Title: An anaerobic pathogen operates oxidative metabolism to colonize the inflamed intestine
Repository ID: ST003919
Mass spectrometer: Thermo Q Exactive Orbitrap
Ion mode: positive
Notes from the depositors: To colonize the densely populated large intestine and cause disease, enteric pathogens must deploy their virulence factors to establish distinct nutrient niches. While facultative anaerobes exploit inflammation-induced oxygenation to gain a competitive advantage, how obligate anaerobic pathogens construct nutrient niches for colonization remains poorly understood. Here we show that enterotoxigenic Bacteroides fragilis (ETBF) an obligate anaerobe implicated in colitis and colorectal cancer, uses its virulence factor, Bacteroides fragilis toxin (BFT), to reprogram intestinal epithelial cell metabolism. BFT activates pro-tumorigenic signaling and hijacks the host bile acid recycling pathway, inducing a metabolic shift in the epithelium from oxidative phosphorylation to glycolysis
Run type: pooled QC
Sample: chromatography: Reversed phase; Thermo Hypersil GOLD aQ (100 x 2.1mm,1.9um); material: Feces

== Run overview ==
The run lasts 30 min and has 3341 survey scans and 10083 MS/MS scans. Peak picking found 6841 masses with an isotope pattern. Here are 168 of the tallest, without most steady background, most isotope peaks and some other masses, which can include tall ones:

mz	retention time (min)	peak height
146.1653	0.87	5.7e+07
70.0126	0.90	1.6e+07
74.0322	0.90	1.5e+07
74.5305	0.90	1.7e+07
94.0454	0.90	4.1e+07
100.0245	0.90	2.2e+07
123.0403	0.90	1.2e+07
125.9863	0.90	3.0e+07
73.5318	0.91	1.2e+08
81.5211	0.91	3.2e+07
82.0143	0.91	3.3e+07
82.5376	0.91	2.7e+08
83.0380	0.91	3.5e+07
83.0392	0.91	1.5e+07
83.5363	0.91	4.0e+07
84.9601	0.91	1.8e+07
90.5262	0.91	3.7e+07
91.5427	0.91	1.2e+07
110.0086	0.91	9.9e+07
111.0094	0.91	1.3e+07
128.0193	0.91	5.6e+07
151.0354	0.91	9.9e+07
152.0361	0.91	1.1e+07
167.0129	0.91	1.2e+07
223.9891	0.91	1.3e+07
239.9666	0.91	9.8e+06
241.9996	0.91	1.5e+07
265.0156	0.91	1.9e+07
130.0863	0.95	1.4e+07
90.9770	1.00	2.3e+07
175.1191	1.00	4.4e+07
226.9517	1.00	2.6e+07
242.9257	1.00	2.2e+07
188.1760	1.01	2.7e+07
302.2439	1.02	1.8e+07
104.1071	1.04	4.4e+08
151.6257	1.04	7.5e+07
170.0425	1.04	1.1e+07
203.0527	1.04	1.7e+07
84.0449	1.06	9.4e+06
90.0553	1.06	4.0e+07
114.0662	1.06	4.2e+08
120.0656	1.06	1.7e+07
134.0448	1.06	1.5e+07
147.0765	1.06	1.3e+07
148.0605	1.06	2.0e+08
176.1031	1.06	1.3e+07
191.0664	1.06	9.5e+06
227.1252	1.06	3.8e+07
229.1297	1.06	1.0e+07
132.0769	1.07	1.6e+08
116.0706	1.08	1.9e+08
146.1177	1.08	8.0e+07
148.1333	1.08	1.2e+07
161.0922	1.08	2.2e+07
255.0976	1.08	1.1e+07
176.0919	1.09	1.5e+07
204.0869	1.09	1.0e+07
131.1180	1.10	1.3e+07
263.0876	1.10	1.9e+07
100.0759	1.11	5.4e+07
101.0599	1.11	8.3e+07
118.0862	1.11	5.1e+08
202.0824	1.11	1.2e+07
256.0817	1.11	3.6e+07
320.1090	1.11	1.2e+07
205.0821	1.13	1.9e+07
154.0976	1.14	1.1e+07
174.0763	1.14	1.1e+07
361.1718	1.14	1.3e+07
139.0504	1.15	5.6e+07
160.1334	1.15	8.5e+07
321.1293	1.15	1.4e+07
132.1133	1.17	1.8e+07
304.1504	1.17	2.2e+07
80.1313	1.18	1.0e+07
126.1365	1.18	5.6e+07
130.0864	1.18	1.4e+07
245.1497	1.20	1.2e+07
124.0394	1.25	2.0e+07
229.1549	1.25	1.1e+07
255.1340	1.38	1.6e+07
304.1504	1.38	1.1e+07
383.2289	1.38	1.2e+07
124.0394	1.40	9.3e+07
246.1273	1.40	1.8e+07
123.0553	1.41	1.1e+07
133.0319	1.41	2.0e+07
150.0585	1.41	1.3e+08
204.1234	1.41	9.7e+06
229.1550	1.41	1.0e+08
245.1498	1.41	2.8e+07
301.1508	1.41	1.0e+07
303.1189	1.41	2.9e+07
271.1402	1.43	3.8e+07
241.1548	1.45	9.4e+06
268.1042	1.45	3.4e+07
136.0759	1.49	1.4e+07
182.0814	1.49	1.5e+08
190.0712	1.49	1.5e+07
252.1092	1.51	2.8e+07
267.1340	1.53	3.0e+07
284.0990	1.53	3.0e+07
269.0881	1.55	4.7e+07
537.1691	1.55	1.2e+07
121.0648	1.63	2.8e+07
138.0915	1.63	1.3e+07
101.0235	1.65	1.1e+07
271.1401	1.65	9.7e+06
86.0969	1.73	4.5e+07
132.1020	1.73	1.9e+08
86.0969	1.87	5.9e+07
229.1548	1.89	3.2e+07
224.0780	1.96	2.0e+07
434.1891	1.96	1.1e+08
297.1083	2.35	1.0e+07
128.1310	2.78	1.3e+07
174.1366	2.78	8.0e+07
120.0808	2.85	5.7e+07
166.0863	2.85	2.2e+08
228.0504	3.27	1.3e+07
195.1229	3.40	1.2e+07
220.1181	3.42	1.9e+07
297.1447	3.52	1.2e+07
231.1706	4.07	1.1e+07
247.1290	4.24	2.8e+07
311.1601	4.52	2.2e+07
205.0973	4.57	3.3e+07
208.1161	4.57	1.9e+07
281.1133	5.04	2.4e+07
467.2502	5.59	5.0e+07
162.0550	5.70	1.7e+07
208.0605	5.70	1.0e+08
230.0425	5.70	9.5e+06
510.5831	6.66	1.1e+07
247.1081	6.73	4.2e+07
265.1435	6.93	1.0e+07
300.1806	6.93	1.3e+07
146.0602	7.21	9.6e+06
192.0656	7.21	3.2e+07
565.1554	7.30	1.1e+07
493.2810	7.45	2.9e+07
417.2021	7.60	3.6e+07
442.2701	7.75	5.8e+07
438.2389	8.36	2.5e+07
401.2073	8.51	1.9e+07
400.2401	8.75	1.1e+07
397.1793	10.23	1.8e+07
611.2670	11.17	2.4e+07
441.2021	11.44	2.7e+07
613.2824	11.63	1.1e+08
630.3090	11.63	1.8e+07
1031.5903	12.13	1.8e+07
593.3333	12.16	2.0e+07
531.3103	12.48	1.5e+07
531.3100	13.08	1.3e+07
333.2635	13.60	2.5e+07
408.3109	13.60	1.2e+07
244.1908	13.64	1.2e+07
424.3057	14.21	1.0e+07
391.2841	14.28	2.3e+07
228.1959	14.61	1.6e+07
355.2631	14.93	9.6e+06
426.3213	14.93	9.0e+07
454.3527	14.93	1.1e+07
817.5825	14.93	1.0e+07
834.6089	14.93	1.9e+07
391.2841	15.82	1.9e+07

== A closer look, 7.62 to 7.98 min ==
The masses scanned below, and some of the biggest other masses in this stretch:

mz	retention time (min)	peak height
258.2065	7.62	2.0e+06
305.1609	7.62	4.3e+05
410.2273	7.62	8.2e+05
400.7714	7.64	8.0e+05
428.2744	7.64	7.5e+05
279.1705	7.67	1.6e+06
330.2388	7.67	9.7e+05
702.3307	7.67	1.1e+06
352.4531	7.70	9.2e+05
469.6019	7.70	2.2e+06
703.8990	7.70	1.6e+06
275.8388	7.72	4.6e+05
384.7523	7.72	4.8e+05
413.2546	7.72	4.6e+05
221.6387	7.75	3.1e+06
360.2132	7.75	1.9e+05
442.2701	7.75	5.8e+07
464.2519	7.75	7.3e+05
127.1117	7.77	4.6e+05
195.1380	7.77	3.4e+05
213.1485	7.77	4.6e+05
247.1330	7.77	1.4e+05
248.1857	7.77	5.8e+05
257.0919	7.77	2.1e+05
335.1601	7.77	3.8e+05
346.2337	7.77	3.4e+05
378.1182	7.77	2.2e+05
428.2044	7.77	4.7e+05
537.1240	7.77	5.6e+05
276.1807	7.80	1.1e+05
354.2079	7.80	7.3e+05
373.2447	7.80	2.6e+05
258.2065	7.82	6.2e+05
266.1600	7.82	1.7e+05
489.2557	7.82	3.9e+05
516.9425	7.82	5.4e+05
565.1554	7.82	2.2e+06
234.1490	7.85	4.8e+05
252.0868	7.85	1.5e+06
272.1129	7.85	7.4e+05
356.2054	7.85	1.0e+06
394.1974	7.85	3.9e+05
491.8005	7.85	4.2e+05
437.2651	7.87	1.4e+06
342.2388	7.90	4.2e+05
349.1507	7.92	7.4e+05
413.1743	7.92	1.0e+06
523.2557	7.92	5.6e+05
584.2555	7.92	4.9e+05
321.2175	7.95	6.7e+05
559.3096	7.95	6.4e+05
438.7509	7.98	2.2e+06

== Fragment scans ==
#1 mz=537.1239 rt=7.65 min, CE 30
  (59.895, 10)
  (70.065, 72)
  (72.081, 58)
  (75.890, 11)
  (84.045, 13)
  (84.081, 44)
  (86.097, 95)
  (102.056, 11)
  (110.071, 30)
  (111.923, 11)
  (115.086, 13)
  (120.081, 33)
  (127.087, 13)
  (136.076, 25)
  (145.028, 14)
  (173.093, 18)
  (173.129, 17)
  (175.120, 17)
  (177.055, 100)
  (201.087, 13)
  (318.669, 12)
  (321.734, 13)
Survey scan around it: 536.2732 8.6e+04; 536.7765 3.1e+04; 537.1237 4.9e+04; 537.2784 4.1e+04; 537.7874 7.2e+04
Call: By mass alone: 173.129 C8H17N2O2+, 136.076 C8H10NO+, 127.087 C6H11N2O+, 120.081 C8H10N+, 110.071 C5H8N3+, 86.097 C5H12N+, 84.081 C5H10N+, 84.045 C4H6NO+, 72.081 C4H10N+, 70.065 C4H8N+. Possible markers: 136.076 (tyrosine immonium), 120.081 (phenylalanine immonium), 110.071 (histidine immonium). The spectrum may be mixed.

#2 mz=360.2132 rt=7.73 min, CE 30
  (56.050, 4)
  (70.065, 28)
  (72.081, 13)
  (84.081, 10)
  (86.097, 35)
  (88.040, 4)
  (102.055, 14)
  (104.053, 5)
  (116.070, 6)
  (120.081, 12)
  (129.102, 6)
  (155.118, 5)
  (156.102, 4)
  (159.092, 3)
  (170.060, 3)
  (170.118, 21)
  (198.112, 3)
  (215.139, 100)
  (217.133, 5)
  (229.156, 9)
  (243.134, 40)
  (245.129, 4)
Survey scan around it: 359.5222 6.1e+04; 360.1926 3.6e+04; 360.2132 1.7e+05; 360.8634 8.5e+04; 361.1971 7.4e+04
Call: Ion C16H30N3O6+, likely [M+H]+ of C16H29N3O6; structure open. (p = 0.95).
Peak assignments: m/z 56.050 C3H6N+ | m/z 70.065 C4H8N+ | m/z 72.081 C4H10N+ | m/z 84.081 C5H10N+ | m/z 86.097 C5H12N+ | m/z 102.055 C4H8NO2+ | m/z 116.070 C5H10NO2+ | m/z 120.081 C8H10N+ | m/z 129.102 C6H13N2O+ | m/z 155.118 C8H15N2O+ | m/z 170.118 C9H16NO2+ loss of C7H14N2O4 | m/z 215.139 C10H19N2O3+ loss of C6H11NO3 | m/z 217.133 C13H17N2O+ | m/z 229.156 C11H21N2O3+ loss of C5H9NO3 | m/z 243.134 C11H19N2O4+ loss of C5H11NO2 | m/z 245.129 C14H17N2O2+

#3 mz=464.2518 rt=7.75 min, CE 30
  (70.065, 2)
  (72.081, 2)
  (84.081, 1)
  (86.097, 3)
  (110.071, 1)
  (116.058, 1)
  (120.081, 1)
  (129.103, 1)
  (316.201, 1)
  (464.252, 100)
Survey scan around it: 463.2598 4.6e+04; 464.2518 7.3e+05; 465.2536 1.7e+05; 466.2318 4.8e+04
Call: Ion C25H35N3NaO4+, likely [M+Na]+ of C25H35N3O4; structure open. (p = 0.91). Class: Phenols. Another ion of the same compound would help confirm this.
Peak assignments: m/z 70.065 C4H8N+ | m/z 72.081 C4H10N+ | m/z 84.081 C5H10N+ | m/z 86.097 C5H12N+ | m/z 110.071 C5H8N3+ | m/z 120.081 C8H10N+ | m/z 129.103 C6H13N2O+ | m/z 316.201 C18H29NaO3+• | m/z 464.252 precursor

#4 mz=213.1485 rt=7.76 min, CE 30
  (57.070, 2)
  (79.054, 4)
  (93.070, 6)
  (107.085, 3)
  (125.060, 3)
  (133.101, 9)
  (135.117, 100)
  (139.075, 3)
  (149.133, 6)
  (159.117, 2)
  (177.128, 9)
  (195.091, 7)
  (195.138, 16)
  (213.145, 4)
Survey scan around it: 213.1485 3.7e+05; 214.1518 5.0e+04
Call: The ion is C12H21O3+. (p = 1.00).
Peak assignments: m/z 93.070 C7H9+ loss of C5H12O3 | m/z 133.101 C10H13+ | m/z 135.117 C10H15+ loss of C2H6O3 | m/z 149.133 C11H17+ loss of CH2O2 + H2O | m/z 177.128 C12H17O+ loss of 2 H2O | m/z 195.138 C12H19O2+ loss of H2O

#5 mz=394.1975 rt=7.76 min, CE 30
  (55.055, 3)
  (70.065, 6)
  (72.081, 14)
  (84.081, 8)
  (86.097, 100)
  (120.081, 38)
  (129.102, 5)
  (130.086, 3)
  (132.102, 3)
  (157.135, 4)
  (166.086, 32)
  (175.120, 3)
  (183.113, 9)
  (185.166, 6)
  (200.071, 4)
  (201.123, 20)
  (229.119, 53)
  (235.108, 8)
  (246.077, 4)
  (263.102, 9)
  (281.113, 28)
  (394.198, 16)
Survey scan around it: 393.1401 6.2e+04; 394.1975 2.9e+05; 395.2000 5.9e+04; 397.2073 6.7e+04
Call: Ion C19H28N3O6+, likely [M+H]+ of C19H27N3O6; structure open. (p = 0.99).
Peak assignments: m/z 70.065 C4H8N+ | m/z 72.081 C4H10N+ | m/z 84.081 C5H10N+ | m/z 86.097 C5H12N+ | m/z 120.081 C8H10N+ | m/z 129.102 C6H13N2O+ | m/z 157.135 C8H17N2O+ | m/z 166.086 C9H12NO2+ | m/z 183.113 C9H15N2O2+ | m/z 185.166 C10H21N2O+ | m/z 200.071 C12H10NO2+ loss of C7H18N2O4 | m/z 201.123 C9H17N2O3+ loss of C10H11NO3 | m/z 229.119 C10H17N2O4+ loss of C9H11NO2 | m/z 235.108 C12H15N2O3+ loss of C7H13NO3 | m/z 263.102 C13H15N2O4+ loss of C6H13NO2 | m/z 281.113 C13H17N2O5+ loss of C6H11NO | m/z 394.198 precursor

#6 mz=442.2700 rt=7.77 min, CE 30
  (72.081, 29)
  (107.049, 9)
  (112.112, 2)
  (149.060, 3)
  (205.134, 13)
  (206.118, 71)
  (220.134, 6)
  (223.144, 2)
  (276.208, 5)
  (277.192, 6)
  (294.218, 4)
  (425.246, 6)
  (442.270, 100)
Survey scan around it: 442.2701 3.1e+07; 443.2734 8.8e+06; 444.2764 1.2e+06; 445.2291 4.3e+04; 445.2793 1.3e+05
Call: Elutes with scan 3, and the two masses fit one molecule, C25H35N3O4, as [M+Na]+ there and [M+H]+ here. That would make the ion C25H36N3O4+.
Ranked candidates for C25H35N3O4 [M+H]+: 0.17 NCCCCN(CCCNC(=O)CCc1ccc(O)cc1)C(=O)CCc1ccc(O)cc1 (in silico) | 0.03 O=C(CCc1ccc(O)cc1)NCCCCNCCCNC(=O)CCc1ccc(O)cc1 (in silico) | 0.80 other
Peak assignments: m/z 72.081 C4H10N+ | m/z 107.049 C7H7O+ | m/z 149.060 C9H9O2+ | m/z 205.134 C12H17N2O+ | m/z 206.118 C12H16NO2+ | m/z 220.134 C13H18NO2+ | m/z 276.208 C16H26N3O+ loss of C9H10O3 | m/z 277.192 C16H25N2O2+ loss of C9H11NO2 | m/z 294.218 C16H28N3O2+ loss of C9H8O2 | m/z 442.270 precursor

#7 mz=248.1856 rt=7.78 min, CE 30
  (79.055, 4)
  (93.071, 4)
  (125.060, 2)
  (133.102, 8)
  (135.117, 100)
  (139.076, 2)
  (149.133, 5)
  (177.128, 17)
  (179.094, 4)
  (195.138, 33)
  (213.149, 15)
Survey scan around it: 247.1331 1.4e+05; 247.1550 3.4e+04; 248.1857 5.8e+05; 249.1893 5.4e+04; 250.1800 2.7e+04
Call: Ion C12H26NO4+, likely [M+NH4]+ of C12H22O4; structure open. (p = 0.97).
Peak assignments: m/z 133.102 C10H13+ | m/z 135.117 C10H15+ | m/z 149.133 C11H17+ | m/z 177.128 C12H17O+ | m/z 195.138 C12H19O2+ loss of 2 H2O + NH3 | m/z 213.149 C12H21O3+ loss of H2O + NH3

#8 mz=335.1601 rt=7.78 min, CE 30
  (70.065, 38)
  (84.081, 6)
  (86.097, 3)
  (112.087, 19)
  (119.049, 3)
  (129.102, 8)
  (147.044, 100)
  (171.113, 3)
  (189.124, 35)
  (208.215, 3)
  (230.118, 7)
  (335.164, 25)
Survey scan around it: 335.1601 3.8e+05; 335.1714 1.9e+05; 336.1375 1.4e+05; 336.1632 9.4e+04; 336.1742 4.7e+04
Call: Ion C17H23N2O5+, likely [M+H]+ of C17H22N2O5; structure open. (p = 0.99).
Ranked candidates for C17H22N2O5 [M+H]+: 0.20 CC(=O)NC(CCCCNC(=O)C=Cc1ccc(O)cc1)C(=O)O (in silico) | 0.80 other
Peak assignments: m/z 70.065 C4H8N+ | m/z 84.081 C5H10N+ | m/z 129.102 C6H13N2O+ | m/z 147.044 C9H7O2+ loss of C8H16N2O3 | m/z 189.124 C8H17N2O3+ loss of C9H6O2 | m/z 230.118 C14H16NO2+ loss of C3H7NO3 | m/z 335.164 precursor

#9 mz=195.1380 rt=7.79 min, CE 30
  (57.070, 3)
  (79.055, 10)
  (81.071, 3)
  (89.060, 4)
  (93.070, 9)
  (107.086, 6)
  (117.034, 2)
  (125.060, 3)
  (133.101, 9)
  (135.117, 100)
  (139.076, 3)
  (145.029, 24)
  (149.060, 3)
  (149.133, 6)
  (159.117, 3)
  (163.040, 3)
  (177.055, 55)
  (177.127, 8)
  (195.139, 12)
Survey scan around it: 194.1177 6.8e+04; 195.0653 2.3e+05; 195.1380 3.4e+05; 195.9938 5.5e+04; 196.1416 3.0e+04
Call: Comes out with scan 7, whose fragments include this mass, so it may be a piece broken off in the ion source. Going by this scan only: The ion is C12H19O2+. (p = 1.00).
Peak assignments: m/z 79.055 C6H7+ loss of C6H12O2 | m/z 93.070 C7H9+ loss of C5H10O2 | m/z 107.086 C8H11+ loss of C4H8O2 | m/z 133.101 C10H13+ loss of C2H6O2 | m/z 135.117 C10H15+ loss of C2H4O2 | m/z 149.133 C11H17+ loss of CH2O2 | m/z 177.127 C12H17O+ loss of H2O | m/z 195.139 precursor

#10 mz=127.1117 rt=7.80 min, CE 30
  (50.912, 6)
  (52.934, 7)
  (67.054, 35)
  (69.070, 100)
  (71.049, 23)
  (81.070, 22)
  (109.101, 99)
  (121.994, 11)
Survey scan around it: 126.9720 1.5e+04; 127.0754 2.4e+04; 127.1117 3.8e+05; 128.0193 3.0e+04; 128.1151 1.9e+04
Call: Ion C8H15O+, likely [M+H]+ of C8H14O; structure open. (p = 0.90).
Peak assignments: m/z 67.054 C5H7+ loss of C3H8O | m/z 69.070 C5H9+ loss of C3H6O | m/z 71.049 C4H7O+ loss of C4H8 | m/z 81.070 C6H9+ loss of C2H6O | m/z 109.101 C8H13+ loss of H2O

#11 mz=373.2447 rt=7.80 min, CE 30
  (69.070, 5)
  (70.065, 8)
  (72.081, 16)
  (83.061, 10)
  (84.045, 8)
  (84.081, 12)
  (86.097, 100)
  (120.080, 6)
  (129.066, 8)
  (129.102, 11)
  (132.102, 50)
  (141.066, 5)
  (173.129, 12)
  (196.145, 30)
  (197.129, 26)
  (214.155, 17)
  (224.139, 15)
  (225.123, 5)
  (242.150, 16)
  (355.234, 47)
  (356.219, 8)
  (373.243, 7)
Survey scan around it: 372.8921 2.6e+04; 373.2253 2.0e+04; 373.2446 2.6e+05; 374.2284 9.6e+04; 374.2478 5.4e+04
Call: Ion C17H33N4O5+, likely [M+H]+ of C17H32N4O5; structure open. (p = 0.97).
Ranked candidates for C17H32N4O5 [M+H]+: 0.08 Gln-Ile-Leu, CCC(C)C(NC(=O)C(N)CCC(N)=O)C(=O)NC(CC(C)C)C(=O)O | 0.05 Gln-Leu-Ile, CCC(C)C(NC(=O)C(CC(C)C)NC(=O)C(N)CCC(N)=O)C(=O)O | 0.05 Gln-Leu-Leu, CC(C)CC(NC(=O)C(CC(C)C)NC(=O)C(N)CCC(N)=O)C(=O)O | 0.82 other
Peak assignments: m/z 69.070 C5H9+ | m/z 70.065 C4H8N+ | m/z 72.081 C4H10N+ | m/z 83.061 C4H7N2+ | m/z 84.045 C4H6NO+ | m/z 84.081 C5H10N+ | m/z 86.097 C5H12N+ | m/z 120.080 C8H10N+ | m/z 129.066 C5H9N2O2+ | m/z 129.102 C6H13N2O+ | m/z 132.102 C6H14NO2+ | m/z 141.066 C6H9N2O2+ | m/z 173.129 C8H17N2O2+ | m/z 196.145 C10H18N3O+ loss of C7H15NO4 | m/z 197.129 C10H17N2O2+ loss of C7H16N2O3 | m/z 214.155 C10H20N3O2+ loss of C7H13NO3 | m/z 224.139 C11H18N3O2+ loss of C6H15NO3 | m/z 225.123 C11H17N2O3+ loss of C6H16N2O2 | m/z 242.150 C11H20N3O3+ loss of C6H13NO2 | m/z 355.234 C17H31N4O4+ loss of H2O | m/z 356.219 C17H30N3O5+ loss of NH3 | m/z 373.243 precursor

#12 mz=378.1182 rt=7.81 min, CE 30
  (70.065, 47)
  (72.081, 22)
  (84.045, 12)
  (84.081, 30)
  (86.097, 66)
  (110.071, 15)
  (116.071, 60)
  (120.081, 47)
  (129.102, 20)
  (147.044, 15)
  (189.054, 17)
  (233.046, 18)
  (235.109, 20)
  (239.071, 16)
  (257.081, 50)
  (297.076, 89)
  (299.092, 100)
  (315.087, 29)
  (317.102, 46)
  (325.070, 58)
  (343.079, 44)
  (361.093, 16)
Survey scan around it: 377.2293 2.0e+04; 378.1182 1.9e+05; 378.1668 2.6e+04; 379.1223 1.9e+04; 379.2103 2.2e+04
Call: The ion is C18H20NO8+. (p = 1.00).
Peak assignments: m/z 147.044 C9H7O2+ | m/z 189.054 C11H9O3+ loss of C7H11NO5 | m/z 239.071 C15H11O3+ loss of C3H9NO5 | m/z 257.081 C15H13O4+ loss of C3H7NO4 | m/z 297.076 C17H13O5+ | m/z 299.092 C17H15O5+ loss of CH5NO3 | m/z 315.087 C17H15O6+ loss of CH5NO2 | m/z 317.102 C17H17O6+ loss of CH3NO2 | m/z 361.093 C18H17O8+ loss of NH3

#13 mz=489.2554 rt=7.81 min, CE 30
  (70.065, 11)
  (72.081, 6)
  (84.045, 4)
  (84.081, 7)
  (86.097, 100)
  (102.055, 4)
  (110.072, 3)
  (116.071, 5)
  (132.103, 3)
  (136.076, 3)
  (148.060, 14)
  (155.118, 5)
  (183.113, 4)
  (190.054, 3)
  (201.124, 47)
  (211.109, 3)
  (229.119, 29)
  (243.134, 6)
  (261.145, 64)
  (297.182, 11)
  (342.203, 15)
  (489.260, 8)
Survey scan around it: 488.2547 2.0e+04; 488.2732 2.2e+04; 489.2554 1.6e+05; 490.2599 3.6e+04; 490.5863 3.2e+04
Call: Ion C21H37N4O9+, likely [M+H]+ of C21H36N4O9; structure open. (p = 0.99). Class: Polypeptides.
Peak assignments: m/z 70.065 C4H8N+ | m/z 72.081 C4H10N+ | m/z 84.045 C4H6NO+ | m/z 84.081 C5H10N+ | m/z 86.097 C5H12N+ | m/z 102.055 C4H8NO2+ | m/z 116.071 C5H10NO2+ | m/z 148.060 C5H10NO4+ | m/z 155.118 C8H15N2O+ | m/z 201.124 C9H17N2O3+ | m/z 229.119 C10H17N2O4+ | m/z 243.134 C11H19N2O4+ | m/z 261.145 C11H21N2O5+ | m/z 297.182 C15H25N2O4+ loss of C6H12N2O5 | m/z 342.203 C16H28N3O5+ loss of C5H9NO4 | m/z 489.260 precursor

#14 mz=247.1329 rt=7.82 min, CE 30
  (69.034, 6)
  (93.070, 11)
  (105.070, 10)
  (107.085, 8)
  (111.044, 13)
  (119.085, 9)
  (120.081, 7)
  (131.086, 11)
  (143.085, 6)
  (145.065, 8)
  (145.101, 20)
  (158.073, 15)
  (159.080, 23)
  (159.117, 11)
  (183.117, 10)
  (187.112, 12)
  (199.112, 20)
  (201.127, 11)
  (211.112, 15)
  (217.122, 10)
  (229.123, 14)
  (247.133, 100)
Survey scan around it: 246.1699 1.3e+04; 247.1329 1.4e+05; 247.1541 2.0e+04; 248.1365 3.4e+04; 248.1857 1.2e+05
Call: Precursor ion composition C15H19O3+; no structure assigned.
Peak assignments: m/z 69.034 C4H5O+ loss of C11H14O2 | m/z 93.070 C7H9+ loss of C8H10O3 | m/z 105.070 C8H9+ loss of C7H10O3 | m/z 107.085 C8H11+ loss of C7H8O3 | m/z 111.044 C6H7O2+ loss of C9H12O | m/z 119.085 C9H11+ loss of C6H8O3 | m/z 131.086 C10H11+ loss of C5H8O3 | m/z 143.085 C11H11+ loss of C4H8O3 | m/z 145.065 C10H9O+ loss of C5H10O2 | m/z 145.101 C11H13+ loss of C4H6O3 | m/z 158.073 C11H10O+• | m/z 159.080 C11H11O+ loss of C4H8O2 | m/z 159.117 C12H15+ loss of C3H4O3 | m/z 183.117 C14H15+ loss of CH2O2 + H2O | m/z 187.112 C13H15O+ loss of C2H4O2 | m/z 199.112 C14H15O+ loss of CH4O2 | m/z 211.112 C15H15O+ loss of 2 H2O | m/z 217.122 C14H17O2+ loss of CH2O | m/z 229.123 C15H17O2+ loss of H2O | m/z 247.133 precursor

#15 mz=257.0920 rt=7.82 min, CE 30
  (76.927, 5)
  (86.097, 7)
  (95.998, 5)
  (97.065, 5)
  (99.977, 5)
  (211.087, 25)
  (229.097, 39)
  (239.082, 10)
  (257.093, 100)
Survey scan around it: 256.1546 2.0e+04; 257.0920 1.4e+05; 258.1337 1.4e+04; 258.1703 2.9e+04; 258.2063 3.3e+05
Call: Ion C14H13N2O3+, likely [M+H]+ of C14H12N2O3; structure open. (p = 0.96).
Peak assignments: m/z 97.065 C6H9O+ loss of C8H4N2O2 | m/z 211.087 C13H11N2O+ loss of CH2O2 | m/z 229.097 C13H13N2O2+ loss of CO | m/z 239.082 C14H11N2O2+ loss of H2O | m/z 257.093 precursor

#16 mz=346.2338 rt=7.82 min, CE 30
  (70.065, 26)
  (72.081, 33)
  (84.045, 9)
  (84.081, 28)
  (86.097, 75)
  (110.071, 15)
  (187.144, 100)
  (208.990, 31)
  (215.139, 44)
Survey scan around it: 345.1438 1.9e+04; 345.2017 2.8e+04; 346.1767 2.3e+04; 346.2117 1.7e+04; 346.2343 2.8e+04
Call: Ion C16H32N3O5+, likely [M+H]+ of C16H31N3O5; structure open. (p = 0.95) Class: Polypeptides. The spectrum may be mixed.
Ranked candidates for C16H31N3O5 [M+H]+: 0.18 Thr-Ile-Ile, CCC(C)C(NC(=O)C(NC(=O)C(N)C(C)O)C(C)CC)C(=O)O | 0.05 Thr-Leu-Ile, CCC(C)C(NC(=O)C(CC(C)C)NC(=O)C(N)C(C)O)C(=O)O | 0.04 Thr-Ile-Leu, CCC(C)C(NC(=O)C(N)C(C)O)C(=O)NC(CC(C)C)C(=O)O | 0.73 other
Peak assignments: m/z 70.065 C4H8N+ | m/z 72.081 C4H10N+ | m/z 84.045 C4H6NO+ | m/z 84.081 C5H10N+ | m/z 86.097 C5H12N+ | m/z 110.071 C5H8N3+ | m/z 187.144 C9H19N2O2+ loss of C7H13NO3 | m/z 215.139 C10H19N2O3+ loss of C6H13NO2

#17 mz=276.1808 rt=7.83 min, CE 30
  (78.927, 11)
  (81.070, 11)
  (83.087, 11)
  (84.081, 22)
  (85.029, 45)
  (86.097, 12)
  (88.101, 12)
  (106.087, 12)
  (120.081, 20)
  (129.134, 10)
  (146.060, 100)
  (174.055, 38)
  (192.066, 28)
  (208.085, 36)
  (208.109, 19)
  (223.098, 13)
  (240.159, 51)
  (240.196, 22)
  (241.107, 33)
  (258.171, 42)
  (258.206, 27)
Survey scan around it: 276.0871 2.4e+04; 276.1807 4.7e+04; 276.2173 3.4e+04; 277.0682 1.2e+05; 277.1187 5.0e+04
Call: Best ion formula, uncertain: C13H26NO5+. (p = 0.62) The spectrum may be mixed.
Peak assignments: m/z 81.070 C6H9+ loss of C7H17NO5 | m/z 83.087 C6H11+ loss of C7H15NO5 | m/z 84.081 C5H10N+ loss of C8H16O5 | m/z 85.029 C4H5O2+ loss of C9H21NO3 | m/z 86.097 C5H12N+ loss of C8H14O5 | m/z 106.087 C4H12NO2+ loss of C9H14O3 | m/z 120.081 C8H10N+ | m/z 146.060 C9H8NO+ | m/z 208.109 C12H16O3+• | m/z 240.159 C13H22NO3+ loss of 2 H2O | m/z 258.171 C13H24NO4+ loss of H2O

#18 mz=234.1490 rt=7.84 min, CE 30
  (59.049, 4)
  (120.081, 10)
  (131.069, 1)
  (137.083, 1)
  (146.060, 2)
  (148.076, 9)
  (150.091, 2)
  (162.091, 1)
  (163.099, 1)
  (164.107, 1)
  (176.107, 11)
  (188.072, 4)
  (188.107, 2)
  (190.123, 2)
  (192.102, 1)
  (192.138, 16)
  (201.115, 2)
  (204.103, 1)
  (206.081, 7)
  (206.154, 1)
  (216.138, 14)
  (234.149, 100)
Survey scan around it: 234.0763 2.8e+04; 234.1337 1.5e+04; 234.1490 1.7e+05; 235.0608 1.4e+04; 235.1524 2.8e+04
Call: The ion is C14H20NO2+. (p = 0.99).
Peak assignments: m/z 59.049 C3H7O+ loss of C11H13NO | m/z 120.081 C8H10N+ loss of C6H10O2 | m/z 146.060 C9H8NO+ loss of C5H12O | m/z 148.076 C9H10NO+ loss of C5H10O | m/z 150.091 C9H12NO+ loss of C5H8O | m/z 162.091 C10H12NO+ loss of C4H8O | m/z 164.107 C10H14NO+ loss of C4H6O | m/z 176.107 C11H14NO+ loss of C3H6O | m/z 188.107 C12H14NO+ loss of C2H6O | m/z 190.123 C12H16NO+ loss of C2H4O | m/z 192.102 C11H14NO2+ loss of C3H6 | m/z 192.138 C12H18NO+ loss of C2H2O | m/z 201.115 C13H15NO+• | m/z 206.154 C13H20NO+ loss of CO | m/z 216.138 C14H18NO+ loss of H2O | m/z 234.149 precursor

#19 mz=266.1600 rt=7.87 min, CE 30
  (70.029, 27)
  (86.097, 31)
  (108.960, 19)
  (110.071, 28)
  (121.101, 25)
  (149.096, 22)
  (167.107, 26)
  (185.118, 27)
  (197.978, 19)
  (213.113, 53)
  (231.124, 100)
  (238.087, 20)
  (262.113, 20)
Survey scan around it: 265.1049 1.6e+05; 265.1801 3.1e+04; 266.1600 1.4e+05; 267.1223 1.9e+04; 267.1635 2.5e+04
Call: Best ion formula, uncertain: C11H24NO6+. (p = 0.76).
Peak assignments: m/z 70.029 C3H4NO+ | m/z 86.097 C5H12N+ loss of C6H12O6 | m/z 121.101 C9H13+ | m/z 149.096 C10H13O+ | m/z 167.107 C10H15O2+ | m/z 185.118 C10H17O3+ | m/z 213.113 C11H17O4+ loss of 2 H2O + NH3 | m/z 231.124 C11H19O5+ loss of H2O + NH3

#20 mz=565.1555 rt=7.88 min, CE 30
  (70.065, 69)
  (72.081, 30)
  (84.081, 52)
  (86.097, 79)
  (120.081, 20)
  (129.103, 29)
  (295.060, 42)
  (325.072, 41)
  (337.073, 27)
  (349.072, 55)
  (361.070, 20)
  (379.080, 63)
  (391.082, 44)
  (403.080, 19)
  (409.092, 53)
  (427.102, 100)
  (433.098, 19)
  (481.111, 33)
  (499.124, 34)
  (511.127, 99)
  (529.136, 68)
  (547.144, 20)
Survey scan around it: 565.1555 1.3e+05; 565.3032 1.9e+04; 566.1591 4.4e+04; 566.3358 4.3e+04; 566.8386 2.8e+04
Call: Mass differences fit H2O to 547.144. By mass alone: 129.103 C6H13N2O+, 120.081 C8H10N+, 86.097 C5H12N+, 72.081 C4H10N+, 70.065 C4H8N+. Possible markers: 120.081 (phenylalanine immonium), 86.097 (leucine or isoleucine immonium), 70.065 (proline immonium).

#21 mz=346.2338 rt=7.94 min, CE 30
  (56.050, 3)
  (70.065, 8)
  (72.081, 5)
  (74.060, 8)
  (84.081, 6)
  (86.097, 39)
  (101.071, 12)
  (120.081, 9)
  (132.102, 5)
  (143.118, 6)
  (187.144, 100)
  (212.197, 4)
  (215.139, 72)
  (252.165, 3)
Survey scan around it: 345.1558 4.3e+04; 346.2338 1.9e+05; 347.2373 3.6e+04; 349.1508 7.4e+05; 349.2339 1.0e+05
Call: Ion C16H32N3O5+, likely [M+H]+ of C16H31N3O5; structure open. (p = 0.97). Class: Polypeptides.
Ranked candidates for C16H31N3O5 [M+H]+: 0.13 Thr-Ile-Ile, CCC(C)C(NC(=O)C(NC(=O)C(N)C(C)O)C(C)CC)C(=O)O | 0.07 Thr-Ile-Leu, CCC(C)C(NC(=O)C(N)C(C)O)C(=O)NC(CC(C)C)C(=O)O | 0.05 Thr-Leu-Ile, CCC(C)C(NC(=O)C(CC(C)C)NC(=O)C(N)C(C)O)C(=O)O | 0.75 other
Peak assignments: m/z 70.065 C4H8N+ | m/z 72.081 C4H10N+ | m/z 74.060 C3H8NO+ | m/z 84.081 C5H10N+ | m/z 86.097 C5H12N+ | m/z 101.071 C4H9N2O+ | m/z 120.081 C8H10N+ | m/z 132.102 C6H14NO2+ | m/z 143.118 C7H15N2O+ | m/z 187.144 C9H19N2O2+ loss of C7H13NO3 | m/z 215.139 C10H19N2O3+ loss of C6H13NO2

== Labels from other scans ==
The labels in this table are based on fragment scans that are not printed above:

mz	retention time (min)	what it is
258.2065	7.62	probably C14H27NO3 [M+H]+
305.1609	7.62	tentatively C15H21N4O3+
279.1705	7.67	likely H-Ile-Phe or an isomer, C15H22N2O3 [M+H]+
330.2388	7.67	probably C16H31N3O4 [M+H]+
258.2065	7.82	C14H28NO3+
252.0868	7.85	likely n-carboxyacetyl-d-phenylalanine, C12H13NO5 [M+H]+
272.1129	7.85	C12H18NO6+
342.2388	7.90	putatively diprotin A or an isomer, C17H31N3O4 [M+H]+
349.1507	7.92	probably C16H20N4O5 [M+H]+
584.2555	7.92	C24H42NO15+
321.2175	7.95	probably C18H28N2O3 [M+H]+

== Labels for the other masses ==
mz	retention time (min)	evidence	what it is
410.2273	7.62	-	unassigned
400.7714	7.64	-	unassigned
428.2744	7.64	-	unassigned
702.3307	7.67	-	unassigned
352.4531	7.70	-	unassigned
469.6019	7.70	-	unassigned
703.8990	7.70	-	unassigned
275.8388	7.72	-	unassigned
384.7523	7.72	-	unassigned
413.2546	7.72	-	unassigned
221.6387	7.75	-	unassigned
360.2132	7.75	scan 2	probably C16H29N3O6 [M+H]+
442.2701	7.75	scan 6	probably C25H35N3O4 [M+H]+
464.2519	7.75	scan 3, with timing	probably [M+Na]+ of the molecule that gives 442.2701 (C25H35N3O4)
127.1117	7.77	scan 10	probably C8H14O [M+H]+
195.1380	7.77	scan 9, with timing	C12H19O2+, probably an in-source fragment of the molecule that gives 248.1857 (C12H22O4)
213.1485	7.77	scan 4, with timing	probably [M+H-H2O]+ of the molecule that gives 248.1857 (C12H22O4)
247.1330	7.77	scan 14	C15H19O3+
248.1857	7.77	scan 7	probably C12H22O4 [M+NH4]+
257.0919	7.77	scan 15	probably C14H12N2O3 [M+H]+
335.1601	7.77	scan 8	probably C17H22N2O5 [M+H]+
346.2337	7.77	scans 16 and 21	probably C16H31N3O5 [M+H]+ (the spectrum may be mixed)
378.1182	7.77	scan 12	C18H20NO8+
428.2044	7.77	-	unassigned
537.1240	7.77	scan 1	unassigned
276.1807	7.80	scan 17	tentatively C13H26NO5+ (the spectrum may be mixed)
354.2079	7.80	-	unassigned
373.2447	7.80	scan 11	probably C17H32N4O5 [M+H]+
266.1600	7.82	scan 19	tentatively C11H24NO6+
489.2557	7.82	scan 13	probably C21H36N4O9 [M+H]+
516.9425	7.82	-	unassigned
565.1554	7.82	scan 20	unassigned
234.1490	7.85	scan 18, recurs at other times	C14H20NO2+ (perhaps background, or a peak's tail)
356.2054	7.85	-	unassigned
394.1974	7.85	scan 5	probably C19H27N3O6 [M+H]+
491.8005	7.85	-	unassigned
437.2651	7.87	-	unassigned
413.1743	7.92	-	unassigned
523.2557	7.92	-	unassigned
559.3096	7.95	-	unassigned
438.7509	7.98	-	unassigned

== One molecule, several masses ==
- At 7.75 min, 2 masses probably come from one molecule, C25H35N3O4: 442.2701 [M+H]+ and 464.2519 [M+Na]+.
- At 7.77 min, 3 masses probably come from one molecule, C12H22O4: 248.1857 [M+NH4]+, 213.1485 [M+H-H2O]+ and 195.1380 fragment.